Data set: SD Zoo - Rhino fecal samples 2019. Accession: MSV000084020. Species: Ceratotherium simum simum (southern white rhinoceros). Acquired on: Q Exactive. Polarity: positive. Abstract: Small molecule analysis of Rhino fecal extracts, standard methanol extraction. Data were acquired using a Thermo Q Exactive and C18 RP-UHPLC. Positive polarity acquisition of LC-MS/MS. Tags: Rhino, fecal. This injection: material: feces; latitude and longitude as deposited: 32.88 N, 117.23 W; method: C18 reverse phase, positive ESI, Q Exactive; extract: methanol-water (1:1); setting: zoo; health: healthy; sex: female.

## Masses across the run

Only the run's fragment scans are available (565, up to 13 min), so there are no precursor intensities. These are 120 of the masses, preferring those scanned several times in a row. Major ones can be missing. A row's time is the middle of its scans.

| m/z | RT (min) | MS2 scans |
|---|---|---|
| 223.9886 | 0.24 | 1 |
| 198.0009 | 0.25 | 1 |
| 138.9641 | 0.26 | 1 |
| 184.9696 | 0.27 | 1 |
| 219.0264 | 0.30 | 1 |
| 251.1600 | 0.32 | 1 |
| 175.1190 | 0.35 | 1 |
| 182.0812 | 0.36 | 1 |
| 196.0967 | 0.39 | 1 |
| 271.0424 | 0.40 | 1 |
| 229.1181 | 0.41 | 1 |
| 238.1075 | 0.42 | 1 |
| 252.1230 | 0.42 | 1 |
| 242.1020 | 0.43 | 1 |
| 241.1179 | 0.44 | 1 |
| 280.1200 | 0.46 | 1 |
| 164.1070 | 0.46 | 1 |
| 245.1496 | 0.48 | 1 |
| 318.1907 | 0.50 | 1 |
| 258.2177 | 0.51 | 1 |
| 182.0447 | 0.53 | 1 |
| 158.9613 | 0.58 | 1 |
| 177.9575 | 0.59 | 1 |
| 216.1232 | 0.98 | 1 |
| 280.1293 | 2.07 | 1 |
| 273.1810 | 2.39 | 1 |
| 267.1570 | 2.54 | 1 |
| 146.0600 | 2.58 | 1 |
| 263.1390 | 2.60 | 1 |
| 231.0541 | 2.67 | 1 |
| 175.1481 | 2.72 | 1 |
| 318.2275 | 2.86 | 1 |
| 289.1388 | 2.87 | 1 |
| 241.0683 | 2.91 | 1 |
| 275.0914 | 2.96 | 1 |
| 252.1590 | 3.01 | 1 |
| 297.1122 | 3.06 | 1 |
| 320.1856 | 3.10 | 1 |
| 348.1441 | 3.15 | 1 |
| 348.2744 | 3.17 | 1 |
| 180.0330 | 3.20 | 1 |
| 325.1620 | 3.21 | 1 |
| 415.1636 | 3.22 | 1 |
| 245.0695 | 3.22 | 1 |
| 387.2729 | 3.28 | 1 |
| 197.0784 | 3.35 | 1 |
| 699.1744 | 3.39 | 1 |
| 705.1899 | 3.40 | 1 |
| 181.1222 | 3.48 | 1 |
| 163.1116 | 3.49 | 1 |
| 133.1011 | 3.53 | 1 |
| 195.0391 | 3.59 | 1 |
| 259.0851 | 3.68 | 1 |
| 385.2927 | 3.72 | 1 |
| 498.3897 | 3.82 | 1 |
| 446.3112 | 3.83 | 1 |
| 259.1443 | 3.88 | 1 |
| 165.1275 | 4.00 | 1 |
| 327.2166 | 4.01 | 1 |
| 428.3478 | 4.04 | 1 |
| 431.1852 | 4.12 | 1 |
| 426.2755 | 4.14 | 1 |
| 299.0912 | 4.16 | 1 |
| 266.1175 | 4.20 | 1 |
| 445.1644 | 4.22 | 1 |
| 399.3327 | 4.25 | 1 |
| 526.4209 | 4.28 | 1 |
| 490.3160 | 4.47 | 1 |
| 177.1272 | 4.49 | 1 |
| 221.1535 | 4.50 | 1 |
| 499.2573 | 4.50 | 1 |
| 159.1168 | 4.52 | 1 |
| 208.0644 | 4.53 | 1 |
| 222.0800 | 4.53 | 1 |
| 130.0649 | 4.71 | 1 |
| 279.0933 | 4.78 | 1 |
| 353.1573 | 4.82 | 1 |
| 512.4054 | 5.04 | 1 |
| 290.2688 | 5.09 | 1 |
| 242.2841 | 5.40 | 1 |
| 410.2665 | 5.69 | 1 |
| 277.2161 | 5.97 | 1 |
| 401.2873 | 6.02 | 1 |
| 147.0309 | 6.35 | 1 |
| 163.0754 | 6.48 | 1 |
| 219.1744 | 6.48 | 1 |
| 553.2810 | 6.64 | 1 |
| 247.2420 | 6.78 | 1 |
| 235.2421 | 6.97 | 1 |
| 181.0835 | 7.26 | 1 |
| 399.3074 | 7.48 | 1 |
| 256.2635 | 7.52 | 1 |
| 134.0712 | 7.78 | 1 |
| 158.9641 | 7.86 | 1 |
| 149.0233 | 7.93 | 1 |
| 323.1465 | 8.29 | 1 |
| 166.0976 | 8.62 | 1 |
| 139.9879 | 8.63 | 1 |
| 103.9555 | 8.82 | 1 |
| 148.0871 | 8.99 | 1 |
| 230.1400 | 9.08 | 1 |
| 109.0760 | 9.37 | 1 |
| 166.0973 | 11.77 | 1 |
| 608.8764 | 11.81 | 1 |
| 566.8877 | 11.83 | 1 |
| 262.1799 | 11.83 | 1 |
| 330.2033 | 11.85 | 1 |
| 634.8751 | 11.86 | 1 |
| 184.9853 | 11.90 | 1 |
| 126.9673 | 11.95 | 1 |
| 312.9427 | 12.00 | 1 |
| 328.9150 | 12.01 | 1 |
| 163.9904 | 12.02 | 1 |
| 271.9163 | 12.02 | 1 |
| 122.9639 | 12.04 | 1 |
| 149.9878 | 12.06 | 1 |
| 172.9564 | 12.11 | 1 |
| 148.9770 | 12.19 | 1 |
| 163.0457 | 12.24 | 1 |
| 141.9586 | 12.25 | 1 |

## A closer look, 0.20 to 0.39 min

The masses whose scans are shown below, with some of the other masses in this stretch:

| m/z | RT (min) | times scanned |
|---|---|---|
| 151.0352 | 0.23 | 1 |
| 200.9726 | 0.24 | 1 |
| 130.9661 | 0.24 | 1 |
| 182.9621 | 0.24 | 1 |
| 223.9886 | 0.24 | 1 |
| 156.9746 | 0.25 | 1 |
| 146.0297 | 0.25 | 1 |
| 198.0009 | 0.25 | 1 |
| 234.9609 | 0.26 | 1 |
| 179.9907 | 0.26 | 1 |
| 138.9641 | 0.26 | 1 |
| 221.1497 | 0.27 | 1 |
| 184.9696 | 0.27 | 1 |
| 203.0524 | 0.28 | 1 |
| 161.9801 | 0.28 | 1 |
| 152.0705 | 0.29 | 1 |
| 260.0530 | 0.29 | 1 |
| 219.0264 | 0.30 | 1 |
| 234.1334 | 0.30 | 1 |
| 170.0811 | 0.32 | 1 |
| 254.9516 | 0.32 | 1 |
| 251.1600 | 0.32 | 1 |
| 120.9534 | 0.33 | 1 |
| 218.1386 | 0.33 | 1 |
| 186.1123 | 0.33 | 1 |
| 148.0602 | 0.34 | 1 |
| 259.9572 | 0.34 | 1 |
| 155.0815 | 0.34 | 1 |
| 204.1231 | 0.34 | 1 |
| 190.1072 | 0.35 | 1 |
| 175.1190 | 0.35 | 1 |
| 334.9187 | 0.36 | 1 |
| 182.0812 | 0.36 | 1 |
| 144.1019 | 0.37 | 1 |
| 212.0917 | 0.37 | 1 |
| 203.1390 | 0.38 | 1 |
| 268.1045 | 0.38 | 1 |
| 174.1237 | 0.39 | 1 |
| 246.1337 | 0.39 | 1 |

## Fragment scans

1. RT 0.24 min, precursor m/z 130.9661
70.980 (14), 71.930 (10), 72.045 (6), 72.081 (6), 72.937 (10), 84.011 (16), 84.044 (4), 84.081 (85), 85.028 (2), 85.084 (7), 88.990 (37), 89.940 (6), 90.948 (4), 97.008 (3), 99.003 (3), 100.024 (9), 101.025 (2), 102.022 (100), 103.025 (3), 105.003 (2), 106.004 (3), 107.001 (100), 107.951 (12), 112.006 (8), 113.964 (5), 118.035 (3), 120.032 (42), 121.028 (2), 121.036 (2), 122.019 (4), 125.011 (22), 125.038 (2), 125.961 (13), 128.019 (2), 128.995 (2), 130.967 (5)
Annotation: Likely iron adduct ion: FeC2H5NO2+. A better scan would help confirm this. Estimated probability 0.95.

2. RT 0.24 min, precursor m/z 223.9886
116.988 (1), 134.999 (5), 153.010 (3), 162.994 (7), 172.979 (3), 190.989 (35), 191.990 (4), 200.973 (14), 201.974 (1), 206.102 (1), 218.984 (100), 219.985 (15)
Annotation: Reads as metal adduct ion. Estimated probability 0.58.

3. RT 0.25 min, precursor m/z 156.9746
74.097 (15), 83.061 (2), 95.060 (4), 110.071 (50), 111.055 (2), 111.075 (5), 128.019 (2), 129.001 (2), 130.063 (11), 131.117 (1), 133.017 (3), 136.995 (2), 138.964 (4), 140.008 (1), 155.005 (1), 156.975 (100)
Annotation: Unassigned.

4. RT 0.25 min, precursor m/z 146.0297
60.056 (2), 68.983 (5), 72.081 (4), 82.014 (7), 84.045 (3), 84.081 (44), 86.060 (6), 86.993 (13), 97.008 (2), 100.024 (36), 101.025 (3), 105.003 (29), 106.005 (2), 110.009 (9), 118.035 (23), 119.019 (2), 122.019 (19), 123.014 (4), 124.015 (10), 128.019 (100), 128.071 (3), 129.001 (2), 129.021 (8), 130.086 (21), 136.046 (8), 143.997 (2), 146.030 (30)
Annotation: Likely magnesium adduct ion: MgC3H8NO4+. Estimated probability 0.67.

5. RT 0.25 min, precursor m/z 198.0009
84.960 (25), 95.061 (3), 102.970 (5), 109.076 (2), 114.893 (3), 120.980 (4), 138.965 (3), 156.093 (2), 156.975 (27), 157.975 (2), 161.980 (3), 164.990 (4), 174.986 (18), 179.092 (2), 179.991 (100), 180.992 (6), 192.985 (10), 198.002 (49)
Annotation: Ion C5H5NNaO6+, likely [M+Na]+ of C5H5NO6; structure open. Estimated probability 0.72.
Chance of each structure for C5H5NO6 [M+Na]+: 11% N=C(C(=O)O)C(C(=O)O)C(=O)O (in silico); 4% O=C1NC(=O)C(O)(O)C(O)=C1O (in silico); 85% none of these
Assigned peaks: 156.975 = C3H2NaO6+ (loss of C2H3N); 179.991 = C5H3NNaO5+ (loss of H2O); 198.002 = C5H5NNaO6+ precursor

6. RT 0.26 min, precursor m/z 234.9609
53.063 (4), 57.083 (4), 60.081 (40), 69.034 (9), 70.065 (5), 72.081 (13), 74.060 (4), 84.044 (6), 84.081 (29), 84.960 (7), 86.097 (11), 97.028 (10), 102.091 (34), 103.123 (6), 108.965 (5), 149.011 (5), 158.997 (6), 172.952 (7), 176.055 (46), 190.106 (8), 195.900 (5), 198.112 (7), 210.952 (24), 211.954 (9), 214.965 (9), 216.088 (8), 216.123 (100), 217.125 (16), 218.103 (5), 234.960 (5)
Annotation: Reads as inorganic or metal-containing ion. A better scan would help confirm this. Estimated probability 0.78.

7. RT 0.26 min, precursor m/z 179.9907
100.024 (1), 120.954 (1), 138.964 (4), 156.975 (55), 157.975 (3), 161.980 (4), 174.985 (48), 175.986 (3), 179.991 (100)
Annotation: Reads as inorganic or metal-containing ion. Estimated probability 0.80.

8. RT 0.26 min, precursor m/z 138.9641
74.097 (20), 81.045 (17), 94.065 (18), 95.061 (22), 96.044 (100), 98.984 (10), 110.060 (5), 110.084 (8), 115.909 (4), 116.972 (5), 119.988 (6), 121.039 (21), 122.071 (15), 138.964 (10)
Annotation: Unassigned.

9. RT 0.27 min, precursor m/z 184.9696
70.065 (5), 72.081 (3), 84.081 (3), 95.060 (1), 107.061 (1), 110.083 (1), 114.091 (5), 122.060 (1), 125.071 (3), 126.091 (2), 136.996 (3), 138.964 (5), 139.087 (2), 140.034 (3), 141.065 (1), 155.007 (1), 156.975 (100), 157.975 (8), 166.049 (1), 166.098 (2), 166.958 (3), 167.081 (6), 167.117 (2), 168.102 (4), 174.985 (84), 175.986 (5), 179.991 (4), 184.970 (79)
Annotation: Reads as inorganic or metal-containing ion. A better scan would help confirm this. Estimated probability 0.78.

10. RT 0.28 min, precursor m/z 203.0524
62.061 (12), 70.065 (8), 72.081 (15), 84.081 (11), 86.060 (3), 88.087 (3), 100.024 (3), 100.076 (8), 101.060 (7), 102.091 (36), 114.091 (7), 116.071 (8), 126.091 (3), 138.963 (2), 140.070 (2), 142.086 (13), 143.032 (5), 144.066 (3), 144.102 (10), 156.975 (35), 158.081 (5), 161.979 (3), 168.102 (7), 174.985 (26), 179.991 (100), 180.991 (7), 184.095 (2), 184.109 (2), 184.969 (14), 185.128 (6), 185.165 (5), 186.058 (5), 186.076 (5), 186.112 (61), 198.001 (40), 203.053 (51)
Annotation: By mass alone: 101.060 C5H9O2+.

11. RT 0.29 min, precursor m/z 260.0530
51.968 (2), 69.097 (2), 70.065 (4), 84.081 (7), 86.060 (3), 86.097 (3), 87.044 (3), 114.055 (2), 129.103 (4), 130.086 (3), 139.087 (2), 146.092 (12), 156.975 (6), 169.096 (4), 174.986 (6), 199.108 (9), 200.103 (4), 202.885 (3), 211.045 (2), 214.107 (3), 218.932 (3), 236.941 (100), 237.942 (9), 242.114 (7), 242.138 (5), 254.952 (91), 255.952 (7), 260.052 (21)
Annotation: Tentative composition C8H15KNO6+. This ion alone may not settle the call. Some main peaks are unassigned, so the spectrum may be mixed.

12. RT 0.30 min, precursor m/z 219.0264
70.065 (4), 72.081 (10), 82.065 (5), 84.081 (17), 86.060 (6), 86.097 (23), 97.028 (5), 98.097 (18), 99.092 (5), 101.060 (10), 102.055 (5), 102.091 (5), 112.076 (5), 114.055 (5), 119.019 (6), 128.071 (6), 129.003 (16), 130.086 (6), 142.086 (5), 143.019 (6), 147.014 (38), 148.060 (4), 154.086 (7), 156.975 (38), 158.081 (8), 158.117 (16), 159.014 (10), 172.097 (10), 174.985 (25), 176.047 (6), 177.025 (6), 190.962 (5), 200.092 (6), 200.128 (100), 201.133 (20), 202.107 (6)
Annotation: By mass alone: 86.060 C4H8NO+.

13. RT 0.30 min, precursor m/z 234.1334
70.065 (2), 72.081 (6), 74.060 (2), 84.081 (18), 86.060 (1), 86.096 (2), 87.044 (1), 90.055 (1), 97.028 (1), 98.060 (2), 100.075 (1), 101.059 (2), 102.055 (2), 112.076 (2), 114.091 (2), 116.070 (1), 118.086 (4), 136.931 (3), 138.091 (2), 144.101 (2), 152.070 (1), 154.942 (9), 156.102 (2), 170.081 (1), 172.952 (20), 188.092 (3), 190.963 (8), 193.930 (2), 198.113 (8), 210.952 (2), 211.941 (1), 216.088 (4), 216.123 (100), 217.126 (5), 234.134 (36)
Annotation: Ion formula C10H20NO5+; adduct and structure open. Estimated probability 1.00.
Assigned peaks: 72.081 = C4H10N+ (loss of C6H10O5); 84.081 = C5H10N+ (loss of C5H10O5); 118.086 = C5H12NO2+ (loss of C5H8O3); 198.113 = C10H16NO3+ (loss of 2 H2O); 216.123 = C10H18NO4+ (loss of H2O); 234.134 = C10H20NO5+ precursor

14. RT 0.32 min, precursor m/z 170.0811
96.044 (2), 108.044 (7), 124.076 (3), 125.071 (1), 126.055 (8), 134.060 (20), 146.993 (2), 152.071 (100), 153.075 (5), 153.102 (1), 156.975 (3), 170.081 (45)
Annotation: Likely pyridoxine, Cc1ncc(CO)c(CO)c1O (C8H11NO3, [M+H]+). Estimated probability 0.80. Class: Pyridines and derivatives.
Chance of each structure for C8H11NO3 [M+H]+: 80% pyridoxine, Cc1ncc(CO)c(CO)c1O; 20% none of these
Assigned peaks: 108.044 = C6H6NO+ (loss of C2H6O2); 126.055 = C6H8NO2+ (loss of C2H4O); 134.060 = C8H8NO+ (loss of 2 H2O); 152.071 = C8H10NO2+ (loss of H2O); 170.081 = C8H12NO3+ precursor

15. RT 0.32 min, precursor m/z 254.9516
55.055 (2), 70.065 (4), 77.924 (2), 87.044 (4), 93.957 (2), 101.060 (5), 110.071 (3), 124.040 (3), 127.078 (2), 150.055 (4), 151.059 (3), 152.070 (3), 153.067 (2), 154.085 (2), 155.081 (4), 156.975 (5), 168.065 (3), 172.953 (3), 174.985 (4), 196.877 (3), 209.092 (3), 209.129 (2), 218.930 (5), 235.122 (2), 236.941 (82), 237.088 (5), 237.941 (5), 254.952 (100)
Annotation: Reads as inorganic or metal-containing ion. A better scan would help confirm this. Estimated probability 0.78.

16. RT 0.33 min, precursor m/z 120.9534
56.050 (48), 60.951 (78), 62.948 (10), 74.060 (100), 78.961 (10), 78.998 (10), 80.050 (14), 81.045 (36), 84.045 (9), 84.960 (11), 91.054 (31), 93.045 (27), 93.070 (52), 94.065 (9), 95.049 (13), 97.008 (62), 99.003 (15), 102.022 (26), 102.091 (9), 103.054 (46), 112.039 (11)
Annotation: Unknown.

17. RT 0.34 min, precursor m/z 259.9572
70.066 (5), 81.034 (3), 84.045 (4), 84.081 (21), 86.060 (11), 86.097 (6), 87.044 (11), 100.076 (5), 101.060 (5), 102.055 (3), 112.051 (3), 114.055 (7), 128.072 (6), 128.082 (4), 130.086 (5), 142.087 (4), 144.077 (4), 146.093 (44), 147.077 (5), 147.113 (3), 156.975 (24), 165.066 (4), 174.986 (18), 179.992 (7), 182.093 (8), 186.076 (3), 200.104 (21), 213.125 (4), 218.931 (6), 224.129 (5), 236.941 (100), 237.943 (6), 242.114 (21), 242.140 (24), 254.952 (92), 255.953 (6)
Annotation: Not annotated.

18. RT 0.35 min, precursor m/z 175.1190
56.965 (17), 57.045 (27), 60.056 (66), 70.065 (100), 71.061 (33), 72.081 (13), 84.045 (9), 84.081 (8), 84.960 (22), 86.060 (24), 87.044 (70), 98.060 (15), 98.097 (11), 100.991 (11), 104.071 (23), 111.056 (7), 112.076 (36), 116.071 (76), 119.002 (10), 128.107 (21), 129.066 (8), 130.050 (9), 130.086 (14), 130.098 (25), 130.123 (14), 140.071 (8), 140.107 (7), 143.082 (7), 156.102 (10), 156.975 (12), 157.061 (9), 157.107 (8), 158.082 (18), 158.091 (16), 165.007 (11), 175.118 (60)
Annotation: Likely Arginine, NC(N)=NCCCC(N)C(=O)O (C6H14N4O2, [M+H]+). Estimated probability 0.81. Class: Carboxylic acids and derivatives.
Chance of each structure for C6H14N4O2 [M+H]+: 81% Arginine, NC(N)=NCCCC(N)C(=O)O; 19% none of these
Assigned peaks: 57.045 = C2H5N2+ (loss of C4H10N2O2); 70.065 = C4H8N+ (loss of C2H7N3O2); 71.061 = C3H7N2+ (loss of C3H8N2O2); 72.081 = C4H10N+ (loss of C2H5N3O2); 84.045 = C4H6NO+ (loss of C2H9N3O); 84.081 = C5H10N+ (loss of CH5N3O2); 86.060 = C4H8NO+ (loss of C2H7N3O); 87.044 = C4H7O2+ (loss of C2H8N4); 98.060 = C5H8NO+ (loss of CH7N3O); 104.071 = C4H10NO2+ from *CCC(N)C(=O)O; 111.056 = C5H7N2O+; 116.071 = C5H10NO2+ from *CCCC(N)C(=O)O; 129.066 = C5H9N2O2+ (loss of CH6N2); 130.098 = C5H12N3O+ (loss of CH3NO); 158.091 = C6H12N3O2+ (loss of NH3); 175.118 = C6H15N4O2+ precursor

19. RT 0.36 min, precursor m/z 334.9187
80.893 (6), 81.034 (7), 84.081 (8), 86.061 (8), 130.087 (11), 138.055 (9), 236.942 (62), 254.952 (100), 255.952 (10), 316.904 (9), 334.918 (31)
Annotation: Reads as inorganic or metal-containing ion. Estimated probability 0.80.

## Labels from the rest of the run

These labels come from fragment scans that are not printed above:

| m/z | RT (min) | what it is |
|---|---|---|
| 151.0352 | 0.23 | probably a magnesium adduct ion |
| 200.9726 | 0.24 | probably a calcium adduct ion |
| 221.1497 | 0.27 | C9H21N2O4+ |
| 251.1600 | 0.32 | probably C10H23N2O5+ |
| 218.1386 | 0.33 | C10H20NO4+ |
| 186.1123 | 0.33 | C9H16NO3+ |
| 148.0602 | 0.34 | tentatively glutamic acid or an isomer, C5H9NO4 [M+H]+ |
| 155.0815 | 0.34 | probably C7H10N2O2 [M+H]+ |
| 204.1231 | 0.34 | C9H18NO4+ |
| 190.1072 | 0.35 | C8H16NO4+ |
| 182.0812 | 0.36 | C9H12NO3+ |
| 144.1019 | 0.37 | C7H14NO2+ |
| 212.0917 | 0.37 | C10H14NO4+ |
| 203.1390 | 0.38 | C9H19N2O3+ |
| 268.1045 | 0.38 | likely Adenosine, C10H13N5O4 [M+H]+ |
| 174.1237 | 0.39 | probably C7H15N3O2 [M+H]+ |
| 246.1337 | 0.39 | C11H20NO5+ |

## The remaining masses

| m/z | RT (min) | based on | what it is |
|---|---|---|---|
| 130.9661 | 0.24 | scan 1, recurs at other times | probably an iron adduct ion (perhaps background, or a peak's tail) |
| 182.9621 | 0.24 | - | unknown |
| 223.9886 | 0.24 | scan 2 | probably a metal adduct ion |
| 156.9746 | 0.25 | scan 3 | unknown |
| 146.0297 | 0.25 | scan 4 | probably a magnesium adduct ion |
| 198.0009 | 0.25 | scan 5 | probably C5H5NO6 [M+Na]+ |
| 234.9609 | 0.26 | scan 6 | probably an inorganic or metal-containing ion |
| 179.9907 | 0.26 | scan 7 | probably an inorganic or metal-containing ion |
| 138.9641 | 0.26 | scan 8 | unknown |
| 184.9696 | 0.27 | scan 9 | probably an inorganic or metal-containing ion |
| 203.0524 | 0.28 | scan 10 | unknown |
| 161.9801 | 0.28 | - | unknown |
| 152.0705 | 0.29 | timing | probably [M+H-H2O]+ of the molecule that gives 170.0811 (likely pyridoxine) |
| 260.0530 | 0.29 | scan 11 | tentatively C8H15KNO6+ (the spectrum may be mixed) |
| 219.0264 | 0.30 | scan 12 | unknown |
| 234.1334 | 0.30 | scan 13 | C10H20NO5+ |
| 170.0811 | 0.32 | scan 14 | likely pyridoxine, C8H11NO3 [M+H]+ |
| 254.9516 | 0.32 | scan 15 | probably an inorganic or metal-containing ion |
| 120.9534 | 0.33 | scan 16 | unknown |
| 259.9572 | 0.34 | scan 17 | unknown |
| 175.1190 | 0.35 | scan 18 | likely Arginine, C6H14N4O2 [M+H]+ |
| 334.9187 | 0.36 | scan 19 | probably an inorganic or metal-containing ion |

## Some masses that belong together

- At 0.32 min, 2 masses probably come from one molecule, likely pyridoxine (C8H11NO3): 170.0811 [M+H]+ and 152.0705 [M+H-H2O]+.